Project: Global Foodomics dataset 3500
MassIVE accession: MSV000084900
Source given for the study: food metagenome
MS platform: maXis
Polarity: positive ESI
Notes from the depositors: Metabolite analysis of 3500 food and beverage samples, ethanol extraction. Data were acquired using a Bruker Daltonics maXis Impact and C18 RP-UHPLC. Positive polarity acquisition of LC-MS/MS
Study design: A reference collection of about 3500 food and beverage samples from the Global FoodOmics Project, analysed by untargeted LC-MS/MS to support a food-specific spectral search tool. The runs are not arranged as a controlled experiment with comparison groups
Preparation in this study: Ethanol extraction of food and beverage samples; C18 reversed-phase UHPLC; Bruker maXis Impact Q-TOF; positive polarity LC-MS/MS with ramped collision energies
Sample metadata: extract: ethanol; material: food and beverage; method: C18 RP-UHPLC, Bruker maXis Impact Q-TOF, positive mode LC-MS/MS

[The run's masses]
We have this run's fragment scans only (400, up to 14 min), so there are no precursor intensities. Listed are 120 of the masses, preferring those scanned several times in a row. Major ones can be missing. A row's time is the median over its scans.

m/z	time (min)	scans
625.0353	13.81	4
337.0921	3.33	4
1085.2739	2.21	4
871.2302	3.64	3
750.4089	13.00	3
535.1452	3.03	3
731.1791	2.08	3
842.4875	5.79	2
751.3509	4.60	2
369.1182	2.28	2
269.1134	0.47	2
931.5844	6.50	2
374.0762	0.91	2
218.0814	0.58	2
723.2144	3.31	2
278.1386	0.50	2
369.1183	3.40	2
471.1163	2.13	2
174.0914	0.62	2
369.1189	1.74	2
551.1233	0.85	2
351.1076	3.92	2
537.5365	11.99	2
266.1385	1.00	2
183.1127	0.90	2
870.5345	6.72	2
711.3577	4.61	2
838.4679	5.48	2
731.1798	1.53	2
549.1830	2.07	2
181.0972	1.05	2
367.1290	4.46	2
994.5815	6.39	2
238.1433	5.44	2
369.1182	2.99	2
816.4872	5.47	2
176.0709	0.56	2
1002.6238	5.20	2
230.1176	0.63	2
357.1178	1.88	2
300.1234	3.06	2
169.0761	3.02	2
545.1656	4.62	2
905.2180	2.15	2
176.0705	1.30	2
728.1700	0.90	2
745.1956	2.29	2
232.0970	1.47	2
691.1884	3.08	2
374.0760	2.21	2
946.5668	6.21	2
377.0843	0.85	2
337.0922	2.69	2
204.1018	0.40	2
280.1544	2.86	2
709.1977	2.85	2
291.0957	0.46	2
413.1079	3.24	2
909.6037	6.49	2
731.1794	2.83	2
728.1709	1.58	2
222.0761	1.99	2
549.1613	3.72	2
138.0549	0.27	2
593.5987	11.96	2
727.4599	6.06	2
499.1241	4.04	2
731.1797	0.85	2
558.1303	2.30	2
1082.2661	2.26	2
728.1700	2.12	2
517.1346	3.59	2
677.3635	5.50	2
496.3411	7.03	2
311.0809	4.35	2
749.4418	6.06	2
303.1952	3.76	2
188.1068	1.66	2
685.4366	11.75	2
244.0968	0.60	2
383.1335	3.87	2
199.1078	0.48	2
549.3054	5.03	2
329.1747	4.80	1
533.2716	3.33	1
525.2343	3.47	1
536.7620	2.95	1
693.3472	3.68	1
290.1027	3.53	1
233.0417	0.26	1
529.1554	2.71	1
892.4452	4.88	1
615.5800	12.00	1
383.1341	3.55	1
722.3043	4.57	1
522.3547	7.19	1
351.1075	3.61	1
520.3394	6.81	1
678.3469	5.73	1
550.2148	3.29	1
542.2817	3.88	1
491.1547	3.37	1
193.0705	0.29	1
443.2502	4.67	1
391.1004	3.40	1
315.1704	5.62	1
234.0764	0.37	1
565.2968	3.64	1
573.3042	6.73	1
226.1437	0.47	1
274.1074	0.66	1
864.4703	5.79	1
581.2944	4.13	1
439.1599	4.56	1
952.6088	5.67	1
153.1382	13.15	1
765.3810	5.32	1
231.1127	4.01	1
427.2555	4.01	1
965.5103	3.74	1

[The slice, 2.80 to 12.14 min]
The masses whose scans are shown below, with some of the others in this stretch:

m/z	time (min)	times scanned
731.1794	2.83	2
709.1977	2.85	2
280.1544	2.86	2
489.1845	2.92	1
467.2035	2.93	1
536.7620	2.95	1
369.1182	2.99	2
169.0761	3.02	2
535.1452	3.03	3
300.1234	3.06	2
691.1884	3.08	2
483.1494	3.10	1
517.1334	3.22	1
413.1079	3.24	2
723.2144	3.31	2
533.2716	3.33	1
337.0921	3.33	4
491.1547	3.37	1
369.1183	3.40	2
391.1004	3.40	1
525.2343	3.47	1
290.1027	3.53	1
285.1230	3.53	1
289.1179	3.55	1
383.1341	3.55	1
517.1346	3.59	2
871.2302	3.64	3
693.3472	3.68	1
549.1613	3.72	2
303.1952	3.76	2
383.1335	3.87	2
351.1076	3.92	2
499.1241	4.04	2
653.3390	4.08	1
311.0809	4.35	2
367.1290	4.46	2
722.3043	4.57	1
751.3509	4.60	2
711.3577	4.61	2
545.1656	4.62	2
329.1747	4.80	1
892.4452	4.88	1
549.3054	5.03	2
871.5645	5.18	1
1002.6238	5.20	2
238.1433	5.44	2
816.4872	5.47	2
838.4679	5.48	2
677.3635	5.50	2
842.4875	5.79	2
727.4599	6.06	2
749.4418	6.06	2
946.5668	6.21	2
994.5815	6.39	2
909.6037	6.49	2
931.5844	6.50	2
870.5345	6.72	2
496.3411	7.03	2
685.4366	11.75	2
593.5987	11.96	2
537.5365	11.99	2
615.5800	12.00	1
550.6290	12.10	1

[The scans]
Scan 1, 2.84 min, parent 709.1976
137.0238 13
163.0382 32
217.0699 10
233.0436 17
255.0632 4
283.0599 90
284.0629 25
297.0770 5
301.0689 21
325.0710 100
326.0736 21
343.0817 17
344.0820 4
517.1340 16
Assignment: Ion C32H37O18+, likely [M+H]+ of C32H36O18; structure open.
Annotated peaks: m/z 137.0238 C7H5O3+; m/z 217.0699 C9H13O6+; m/z 233.0436 C12H9O5+; m/z 283.0599 C16H11O5+; m/z 325.0710 C18H13O6+; m/z 343.0817 C18H15O7+; m/z 517.1340 C25H25O12+

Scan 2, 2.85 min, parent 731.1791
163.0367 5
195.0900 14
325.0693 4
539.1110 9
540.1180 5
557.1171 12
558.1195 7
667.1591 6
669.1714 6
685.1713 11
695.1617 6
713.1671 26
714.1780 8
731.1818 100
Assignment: Appears at about the same time as scan 1, and together they fit one molecule, C32H36O18, as [M+H]+ there and [M+Na]+ here. So this ion is probably C32H36NaO18+.

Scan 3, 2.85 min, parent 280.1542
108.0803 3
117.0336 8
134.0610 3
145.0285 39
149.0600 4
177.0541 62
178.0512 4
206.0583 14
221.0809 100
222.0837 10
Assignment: Likely Feruloylcholine, COc1cc(C=CC(=O)OCC[N+](C)(C)C)ccc1O (C15H22NO4, [M]+). Class: Cinnamic acids and derivatives.
Annotated peaks: m/z 117.0336 C8H5O+; m/z 145.0285 C9H5O2+; m/z 177.0541 C10H9O3+ feruloyl acylium; m/z 221.0809 C12H13O4+ from *CCOC(=O)C=Cc1ccc(O)c(OC)c1
Structure candidates for C15H22NO4 [M]+, most likely first: 77% Feruloylcholine, COc1cc(C=CC(=O)OCC[N+](C)(C)C)ccc1O; 5% COc1ccc(C=CC(=O)OCC[N+](C)(C)C)cc1O; 18% something else

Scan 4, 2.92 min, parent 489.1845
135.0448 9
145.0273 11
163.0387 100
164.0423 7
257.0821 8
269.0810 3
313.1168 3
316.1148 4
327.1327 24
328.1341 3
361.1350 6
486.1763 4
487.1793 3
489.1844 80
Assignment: Ion C22H30N2NaO9+, likely [M+Na]+ of C22H30N2O9; structure open. Another ion of the same compound would help confirm this.
Annotated peaks: m/z 135.0448 C8H7O2+; m/z 327.1327 C18H19N2O4+

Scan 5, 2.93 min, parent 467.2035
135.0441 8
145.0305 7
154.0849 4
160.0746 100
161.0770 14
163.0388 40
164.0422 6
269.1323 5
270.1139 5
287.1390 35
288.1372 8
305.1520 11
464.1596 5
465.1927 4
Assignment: Elutes with scan 4, and the two masses fit one molecule, C22H30N2O9, as [M+Na]+ there and [M+H]+ here. That would make the ion C22H31N2O9+.

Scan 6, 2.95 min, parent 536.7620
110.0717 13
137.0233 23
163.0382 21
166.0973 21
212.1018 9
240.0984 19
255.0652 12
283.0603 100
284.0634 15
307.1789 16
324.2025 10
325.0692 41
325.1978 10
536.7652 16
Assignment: Low-mass fragments fit 166.0973 C8H12N3O+, 110.0717 C5H8N3+.

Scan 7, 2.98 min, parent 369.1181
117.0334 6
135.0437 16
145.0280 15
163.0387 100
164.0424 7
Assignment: Ion C17H21O9+, likely [M+H]+ of C17H20O9; structure open. Class: Cinnamic acids and derivatives.
Annotated peaks: m/z 117.0334 C8H5O+; m/z 135.0437 C8H7O2+; m/z 145.0280 C9H5O2+

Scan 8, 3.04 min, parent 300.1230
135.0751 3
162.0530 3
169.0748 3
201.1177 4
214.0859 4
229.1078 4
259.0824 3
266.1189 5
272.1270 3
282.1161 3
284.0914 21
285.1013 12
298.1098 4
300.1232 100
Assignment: Ion formula C17H18NO4+; adduct and structure open.

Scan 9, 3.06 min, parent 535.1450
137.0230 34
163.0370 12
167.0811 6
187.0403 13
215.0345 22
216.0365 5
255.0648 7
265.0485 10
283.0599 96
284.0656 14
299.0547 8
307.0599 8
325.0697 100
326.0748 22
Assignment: Tentative composition C25H27O13+.
Annotated peaks: m/z 137.0230 C7H5O3+; m/z 215.0345 C12H7O4+; m/z 255.0648 C15H11O4+; m/z 265.0485 C16H9O4+; m/z 283.0599 C16H11O5+; m/z 299.0547 C16H11O6+; m/z 307.0599 C18H11O5+; m/z 325.0697 C18H13O6+

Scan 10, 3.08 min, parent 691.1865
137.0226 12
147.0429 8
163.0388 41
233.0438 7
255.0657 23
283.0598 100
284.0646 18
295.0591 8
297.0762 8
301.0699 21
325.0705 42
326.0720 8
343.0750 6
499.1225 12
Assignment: Tentative composition C32H35O17+.
Annotated peaks: m/z 137.0226 C7H5O3+; m/z 233.0438 C12H9O5+; m/z 255.0657 C15H11O4+; m/z 283.0598 C16H11O5+; m/z 295.0591 C17H11O5+; m/z 297.0762 C17H13O5+; m/z 301.0699 C16H13O6+; m/z 325.0705 C18H13O6+; m/z 499.1225 C25H23O11+

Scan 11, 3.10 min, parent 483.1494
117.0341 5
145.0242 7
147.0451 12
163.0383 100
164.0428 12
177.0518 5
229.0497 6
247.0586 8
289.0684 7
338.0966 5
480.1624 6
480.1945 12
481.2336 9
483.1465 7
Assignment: Tentative composition C22H27O12+. This scan alone may not settle the call.
Annotated peaks: m/z 117.0341 C8H5O+; m/z 229.0497 C13H9O4+; m/z 483.1465 C22H27O12+ (precursor)

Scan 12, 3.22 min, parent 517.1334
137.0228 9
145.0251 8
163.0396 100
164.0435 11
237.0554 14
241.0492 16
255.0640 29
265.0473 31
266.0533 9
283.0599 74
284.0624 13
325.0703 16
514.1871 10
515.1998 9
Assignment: Ion C25H25O12+, likely [M+H]+ of C25H24O12; structure open.
Annotated peaks: m/z 137.0228 C7H5O3+; m/z 237.0554 C15H9O3+; m/z 241.0492 C14H9O4+; m/z 283.0599 C16H11O5+; m/z 325.0703 C18H13O6+
Structure candidates for C25H24O12 [M+H]+, most likely first: 8% O=C(C=Cc1ccc2c(c1)OC(=O)CC(c1ccc(O)c(O)c1)O2)OC1CC(O)(C(=O)O)CC(O)C1O (in silico); 7% Cynarin, O=C(C=Cc1ccc(O)c(O)c1)OC1CC(OC(=O)C=Cc2ccc(O)c(O)c2)(C(=O)O)CC(O)C1O; 6% 3,4-di-O-caffeoylquinic acid, O=C(C=Cc1ccc(O)c(O)c1)OC1CC(O)(C(=O)O)CC(O)C1OC(=O)C=Cc1ccc(O)c(O)c1; 5% Isochlorogenic acid A, O=C(C=Cc1ccc(O)c(O)c1)OC1CC(O)(C(=O)O)CC(OC(=O)C=Cc2ccc(O)c(O)c2)C1O; 74% something else

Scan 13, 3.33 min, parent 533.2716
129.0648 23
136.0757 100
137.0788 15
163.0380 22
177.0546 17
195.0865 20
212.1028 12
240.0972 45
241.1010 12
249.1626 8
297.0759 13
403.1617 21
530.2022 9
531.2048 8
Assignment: Tentative composition C25H37N6O7+.
Annotated peaks: m/z 136.0757 C8H10NO+; m/z 177.0546 C10H9O3+; m/z 195.0865 C7H15O6+; m/z 212.1028 C9H14N3O3+; m/z 240.0972 C10H14N3O4+; m/z 297.0759 C17H13O5+; m/z 403.1617 C19H23N4O6+

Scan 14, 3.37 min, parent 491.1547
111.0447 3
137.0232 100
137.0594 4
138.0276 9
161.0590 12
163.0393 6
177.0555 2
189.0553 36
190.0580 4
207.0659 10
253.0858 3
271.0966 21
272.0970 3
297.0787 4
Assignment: Tentative composition C24H27O11+.
Annotated peaks: m/z 137.0232 C7H5O3+; m/z 137.0594 C8H9O2+; m/z 161.0590 C10H9O2+; m/z 189.0553 C11H9O3+; m/z 207.0659 C11H11O4+; m/z 271.0966 C16H15O4+

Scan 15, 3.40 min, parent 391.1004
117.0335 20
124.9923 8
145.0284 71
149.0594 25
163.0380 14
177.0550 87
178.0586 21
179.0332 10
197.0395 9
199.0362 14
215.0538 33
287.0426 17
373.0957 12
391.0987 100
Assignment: [M+Na]+ of C17H20O9; a weak lead is COC1C(O)CC(O)(C(=O)O)CC1OC(=O)C=Cc1ccc(O)c(O)c1 or something close to it. Class: Cinnamic acids and derivatives. Another ion of the same compound would help confirm this.
Annotated peaks: m/z 117.0335 C8H5O+; m/z 145.0284 C9H5O2+; m/z 149.0594 C9H9O2+; m/z 177.0550 C10H9O3+; m/z 179.0332 C9H7O4+; m/z 199.0362 C10H8NaO3+; m/z 391.0987 C17H20NaO9+ (precursor)

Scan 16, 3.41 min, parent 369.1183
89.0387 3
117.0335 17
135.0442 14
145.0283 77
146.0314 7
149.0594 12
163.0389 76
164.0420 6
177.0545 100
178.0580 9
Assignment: Elutes with scan 15, and together they fit one molecule, C17H20O9, as [M+Na]+ there and [M+H]+ here. Going by this scan only: [M+H]+ of C17H20O9: 3-O-Feruloylquinic acid, COc1cc(C=CC(=O)OC2CC(O)(C(=O)O)CC(O)C2O)ccc1O, or an isomer much like it. Class: Organooxygen compounds.
Annotated peaks: m/z 117.0335 C8H5O+; m/z 135.0442 C8H7O2+; m/z 145.0283 C9H5O2+; m/z 149.0594 C9H9O2+; m/z 177.0545 C10H9O3+
Structure candidates for C17H20O9 [M+H]+, most likely first: 36% 3-O-Feruloylquinic acid, COc1cc(C=CC(=O)OC2CC(O)(C(=O)O)CC(O)C2O)ccc1O; 8% COc1ccc(C=CC(=O)OC2CC(O)(C(=O)O)CC(O)C2O)cc1O; 4% 4-Feruloylquinic acid, COc1cc(C=CC(=O)OC2C(O)CC(O)(C(=O)O)CC2O)ccc1O; 52% something else

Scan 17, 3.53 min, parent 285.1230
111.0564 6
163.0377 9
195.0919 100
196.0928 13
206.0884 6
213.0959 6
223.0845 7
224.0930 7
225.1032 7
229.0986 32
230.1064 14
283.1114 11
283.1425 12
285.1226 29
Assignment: Tentative composition C16H17N2O3+.
Annotated peaks: m/z 195.0919 C13H11N2+ (C3H6O3 lost); m/z 225.1032 C14H13N2O+ (C2H4O2 lost); m/z 285.1226 C16H17N2O3+ (precursor)

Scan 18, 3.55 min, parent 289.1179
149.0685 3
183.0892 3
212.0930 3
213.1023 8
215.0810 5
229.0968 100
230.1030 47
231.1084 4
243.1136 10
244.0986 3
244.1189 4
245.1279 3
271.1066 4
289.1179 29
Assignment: Ion C15H17N2O4+, likely [M+H]+ of C15H16N2O4; structure open.
Annotated peaks: m/z 213.1023 C13H13N2O+ (C2H4O3 lost); m/z 215.0810 C12H11N2O2+ (C3H6O2 lost); m/z 229.0968 C13H13N2O2+ (C2H4O2 lost); m/z 243.1136 C14H15N2O2+ (CH2O2 lost); m/z 289.1179 C15H17N2O4+ (precursor)

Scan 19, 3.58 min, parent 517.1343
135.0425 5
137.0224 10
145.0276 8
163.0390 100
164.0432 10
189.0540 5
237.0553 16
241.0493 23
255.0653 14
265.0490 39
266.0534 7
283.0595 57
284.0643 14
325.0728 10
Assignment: Ion C25H25O12+, likely [M+H]+ of C25H24O12; structure open.
Annotated peaks: m/z 137.0224 C7H5O3+; m/z 145.0276 C9H5O2+; m/z 189.0540 C11H9O3+; m/z 237.0553 C15H9O3+; m/z 241.0493 C14H9O4+; m/z 255.0653 C15H11O4+; m/z 265.0490 C16H9O4+; m/z 283.0595 C16H11O5+
Structure candidates for C25H24O12 [M+H]+, most likely first: 8% O=C(C=Cc1ccc2c(c1)OC(=O)CC(c1ccc(O)c(O)c1)O2)OC1CC(O)(C(=O)O)CC(O)C1O (in silico); 7% Cynarin, O=C(C=Cc1ccc(O)c(O)c1)OC1CC(OC(=O)C=Cc2ccc(O)c(O)c2)(C(=O)O)CC(O)C1O; 6% 3,4-di-O-caffeoylquinic acid, O=C(C=Cc1ccc(O)c(O)c1)OC1CC(O)(C(=O)O)CC(O)C1OC(=O)C=Cc1ccc(O)c(O)c1; 5% Isochlorogenic acid A, O=C(C=Cc1ccc(O)c(O)c1)OC1CC(O)(C(=O)O)CC(OC(=O)C=Cc2ccc(O)c(O)c2)C1O; 74% something else

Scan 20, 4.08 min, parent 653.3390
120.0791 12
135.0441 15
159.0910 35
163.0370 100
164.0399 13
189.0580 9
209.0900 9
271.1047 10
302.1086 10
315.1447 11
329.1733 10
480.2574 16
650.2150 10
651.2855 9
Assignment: Low-mass fragments fit 159.0910 C10H11N2+. Possible markers: 159.0910 (tryptophan immonium).

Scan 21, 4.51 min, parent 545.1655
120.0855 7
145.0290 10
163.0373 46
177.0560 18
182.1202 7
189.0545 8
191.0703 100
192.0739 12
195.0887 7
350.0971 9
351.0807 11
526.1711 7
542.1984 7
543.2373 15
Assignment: Ion C27H29O12+, likely [M+H]+ of C27H28O12; structure open. Class: Organooxygen compounds. This scan alone may not settle the call.
Annotated peaks: m/z 145.0290 C9H5O2+; m/z 189.0545 C11H9O3+; m/z 191.0703 C11H11O3+
Structure candidates for C27H28O12 [M+H]+, most likely first: 6% COc1ccc(C=CC(=O)OC2C(O)CC(O)(C(=O)O)CC2OC(=O)C=Cc2ccc(O)c(O)c2)cc1OC (in silico); 5% COc1ccc(C=CC(=O)OC2CC(O)(C(=O)O)CC(O)C2OC(=O)C=Cc2ccc(O)c(OC)c2)cc1O; 89% something else

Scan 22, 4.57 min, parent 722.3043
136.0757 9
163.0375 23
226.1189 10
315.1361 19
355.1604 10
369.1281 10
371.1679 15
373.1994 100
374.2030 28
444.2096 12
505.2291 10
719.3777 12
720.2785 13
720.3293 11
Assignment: Low-mass fragments fit 136.0757 C8H10NO+.

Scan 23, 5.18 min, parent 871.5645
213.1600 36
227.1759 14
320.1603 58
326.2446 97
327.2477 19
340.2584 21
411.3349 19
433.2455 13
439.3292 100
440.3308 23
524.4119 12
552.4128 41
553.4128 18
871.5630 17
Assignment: Ion C45H75N8O9+, likely [M+H]+ of C45H74N8O9; structure open.
Annotated peaks: m/z 213.1600 C11H21N2O2+; m/z 227.1759 C12H23N2O2+; m/z 320.1603 C16H22N3O4+; m/z 326.2446 C17H32N3O3+; m/z 524.4119 C23H54N7O6+; m/z 552.4128 C29H54N5O5+; m/z 871.5630 C45H75N8O9+ (precursor)

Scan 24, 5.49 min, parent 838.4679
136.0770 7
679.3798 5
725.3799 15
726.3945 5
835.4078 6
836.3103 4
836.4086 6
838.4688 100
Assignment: Tentative composition C41H65N7NaO10+. This scan alone may not settle the call.

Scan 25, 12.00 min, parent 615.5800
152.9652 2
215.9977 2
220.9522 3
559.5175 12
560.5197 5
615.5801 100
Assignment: Tentative composition C38H76N2NaO2+.
Annotated peaks: m/z 559.5175 C34H68N2NaO2+ (C4H8 lost); m/z 615.5801 C38H76N2NaO2+ (precursor)

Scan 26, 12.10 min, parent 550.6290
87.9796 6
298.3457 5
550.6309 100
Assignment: Tentative composition C38H80N+. This scan alone may not settle the call.

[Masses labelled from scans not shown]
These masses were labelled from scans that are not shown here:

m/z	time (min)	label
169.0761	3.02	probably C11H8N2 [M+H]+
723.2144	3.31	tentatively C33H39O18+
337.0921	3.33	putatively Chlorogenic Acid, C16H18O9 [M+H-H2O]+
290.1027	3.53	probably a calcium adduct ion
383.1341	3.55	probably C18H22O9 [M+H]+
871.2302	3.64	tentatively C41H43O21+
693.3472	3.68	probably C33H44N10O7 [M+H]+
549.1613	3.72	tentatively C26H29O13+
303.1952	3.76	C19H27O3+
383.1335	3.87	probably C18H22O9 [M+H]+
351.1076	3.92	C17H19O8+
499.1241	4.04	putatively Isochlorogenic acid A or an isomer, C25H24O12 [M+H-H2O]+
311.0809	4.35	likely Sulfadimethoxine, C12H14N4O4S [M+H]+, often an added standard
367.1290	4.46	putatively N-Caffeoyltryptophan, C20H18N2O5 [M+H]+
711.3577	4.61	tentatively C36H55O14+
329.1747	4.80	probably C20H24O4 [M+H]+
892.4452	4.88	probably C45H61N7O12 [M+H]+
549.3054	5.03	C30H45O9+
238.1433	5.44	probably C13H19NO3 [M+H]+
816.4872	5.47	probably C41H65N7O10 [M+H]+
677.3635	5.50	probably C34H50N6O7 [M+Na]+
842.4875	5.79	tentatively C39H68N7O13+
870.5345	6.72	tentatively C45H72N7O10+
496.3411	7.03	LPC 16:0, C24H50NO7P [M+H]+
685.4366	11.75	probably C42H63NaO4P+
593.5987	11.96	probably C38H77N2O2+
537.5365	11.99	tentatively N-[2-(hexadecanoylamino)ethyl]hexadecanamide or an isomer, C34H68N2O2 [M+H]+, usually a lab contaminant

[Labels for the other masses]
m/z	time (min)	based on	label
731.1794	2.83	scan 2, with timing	probably [M+Na]+ of the molecule that gives 709.1977 (C32H36O18)
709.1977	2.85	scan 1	probably C32H36O18 [M+H]+
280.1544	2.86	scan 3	likely Feruloylcholine, C15H22NO4 [M]+
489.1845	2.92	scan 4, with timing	probably [M+Na]+ of the molecule that gives 467.2035 (C22H30N2O9)
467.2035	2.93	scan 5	probably C22H30N2O9 [M+H]+
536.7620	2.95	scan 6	unlabelled
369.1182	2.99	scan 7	probably C17H20O9 [M+H]+
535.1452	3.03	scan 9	tentatively C25H27O13+
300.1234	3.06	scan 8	probably C17H18NO4+
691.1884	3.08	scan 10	tentatively C32H35O17+
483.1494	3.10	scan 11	tentatively C22H27O12+
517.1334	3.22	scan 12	probably C25H24O12 [M+H]+
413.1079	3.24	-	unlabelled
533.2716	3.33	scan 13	tentatively C25H37N6O7+
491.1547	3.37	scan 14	tentatively C24H27O11+
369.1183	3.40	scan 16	3-O-Feruloylquinic acid or an isomer, C17H20O9 [M+H]+
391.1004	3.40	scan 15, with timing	tentatively COC1C(O)CC(O)(C(=O)O)CC1OC(=O)C=Cc1ccc(O)c(O)c1 or an isomer, C17H20O9 [M+Na]+, though it may just be [M+Na]+ of the molecule that gives 369.1183 (3-O-Feruloylquinic acid or an isomer)
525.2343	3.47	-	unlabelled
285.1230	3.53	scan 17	tentatively C16H17N2O3+
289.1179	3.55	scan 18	probably C15H16N2O4 [M+H]+
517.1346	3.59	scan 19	probably C25H24O12 [M+H]+
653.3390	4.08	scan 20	unlabelled
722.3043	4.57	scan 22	unlabelled
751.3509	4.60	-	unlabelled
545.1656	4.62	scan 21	probably C27H28O12 [M+H]+
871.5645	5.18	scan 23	probably C45H74N8O9 [M+H]+
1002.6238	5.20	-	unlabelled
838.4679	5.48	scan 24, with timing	probably [M+Na]+ of the molecule that gives 816.4872 (C41H65N7O10)
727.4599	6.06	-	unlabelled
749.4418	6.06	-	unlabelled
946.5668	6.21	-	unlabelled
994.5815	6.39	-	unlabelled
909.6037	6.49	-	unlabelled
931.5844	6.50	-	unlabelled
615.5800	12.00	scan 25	tentatively C38H76N2NaO2+
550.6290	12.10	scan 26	tentatively C38H80N+

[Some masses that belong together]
- At 2.85 min, 2 masses probably come from one molecule, C32H36O18: 709.1977 [M+H]+ and 731.1794 [M+Na]+.
- At 2.93 min, 2 masses probably come from one molecule, C22H30N2O9: 467.2035 [M+H]+ and 489.1845 [M+Na]+.
- At 5.47 min, 2 masses probably come from one molecule, C41H65N7O10: 816.4872 [M+H]+ and 838.4679 [M+Na]+.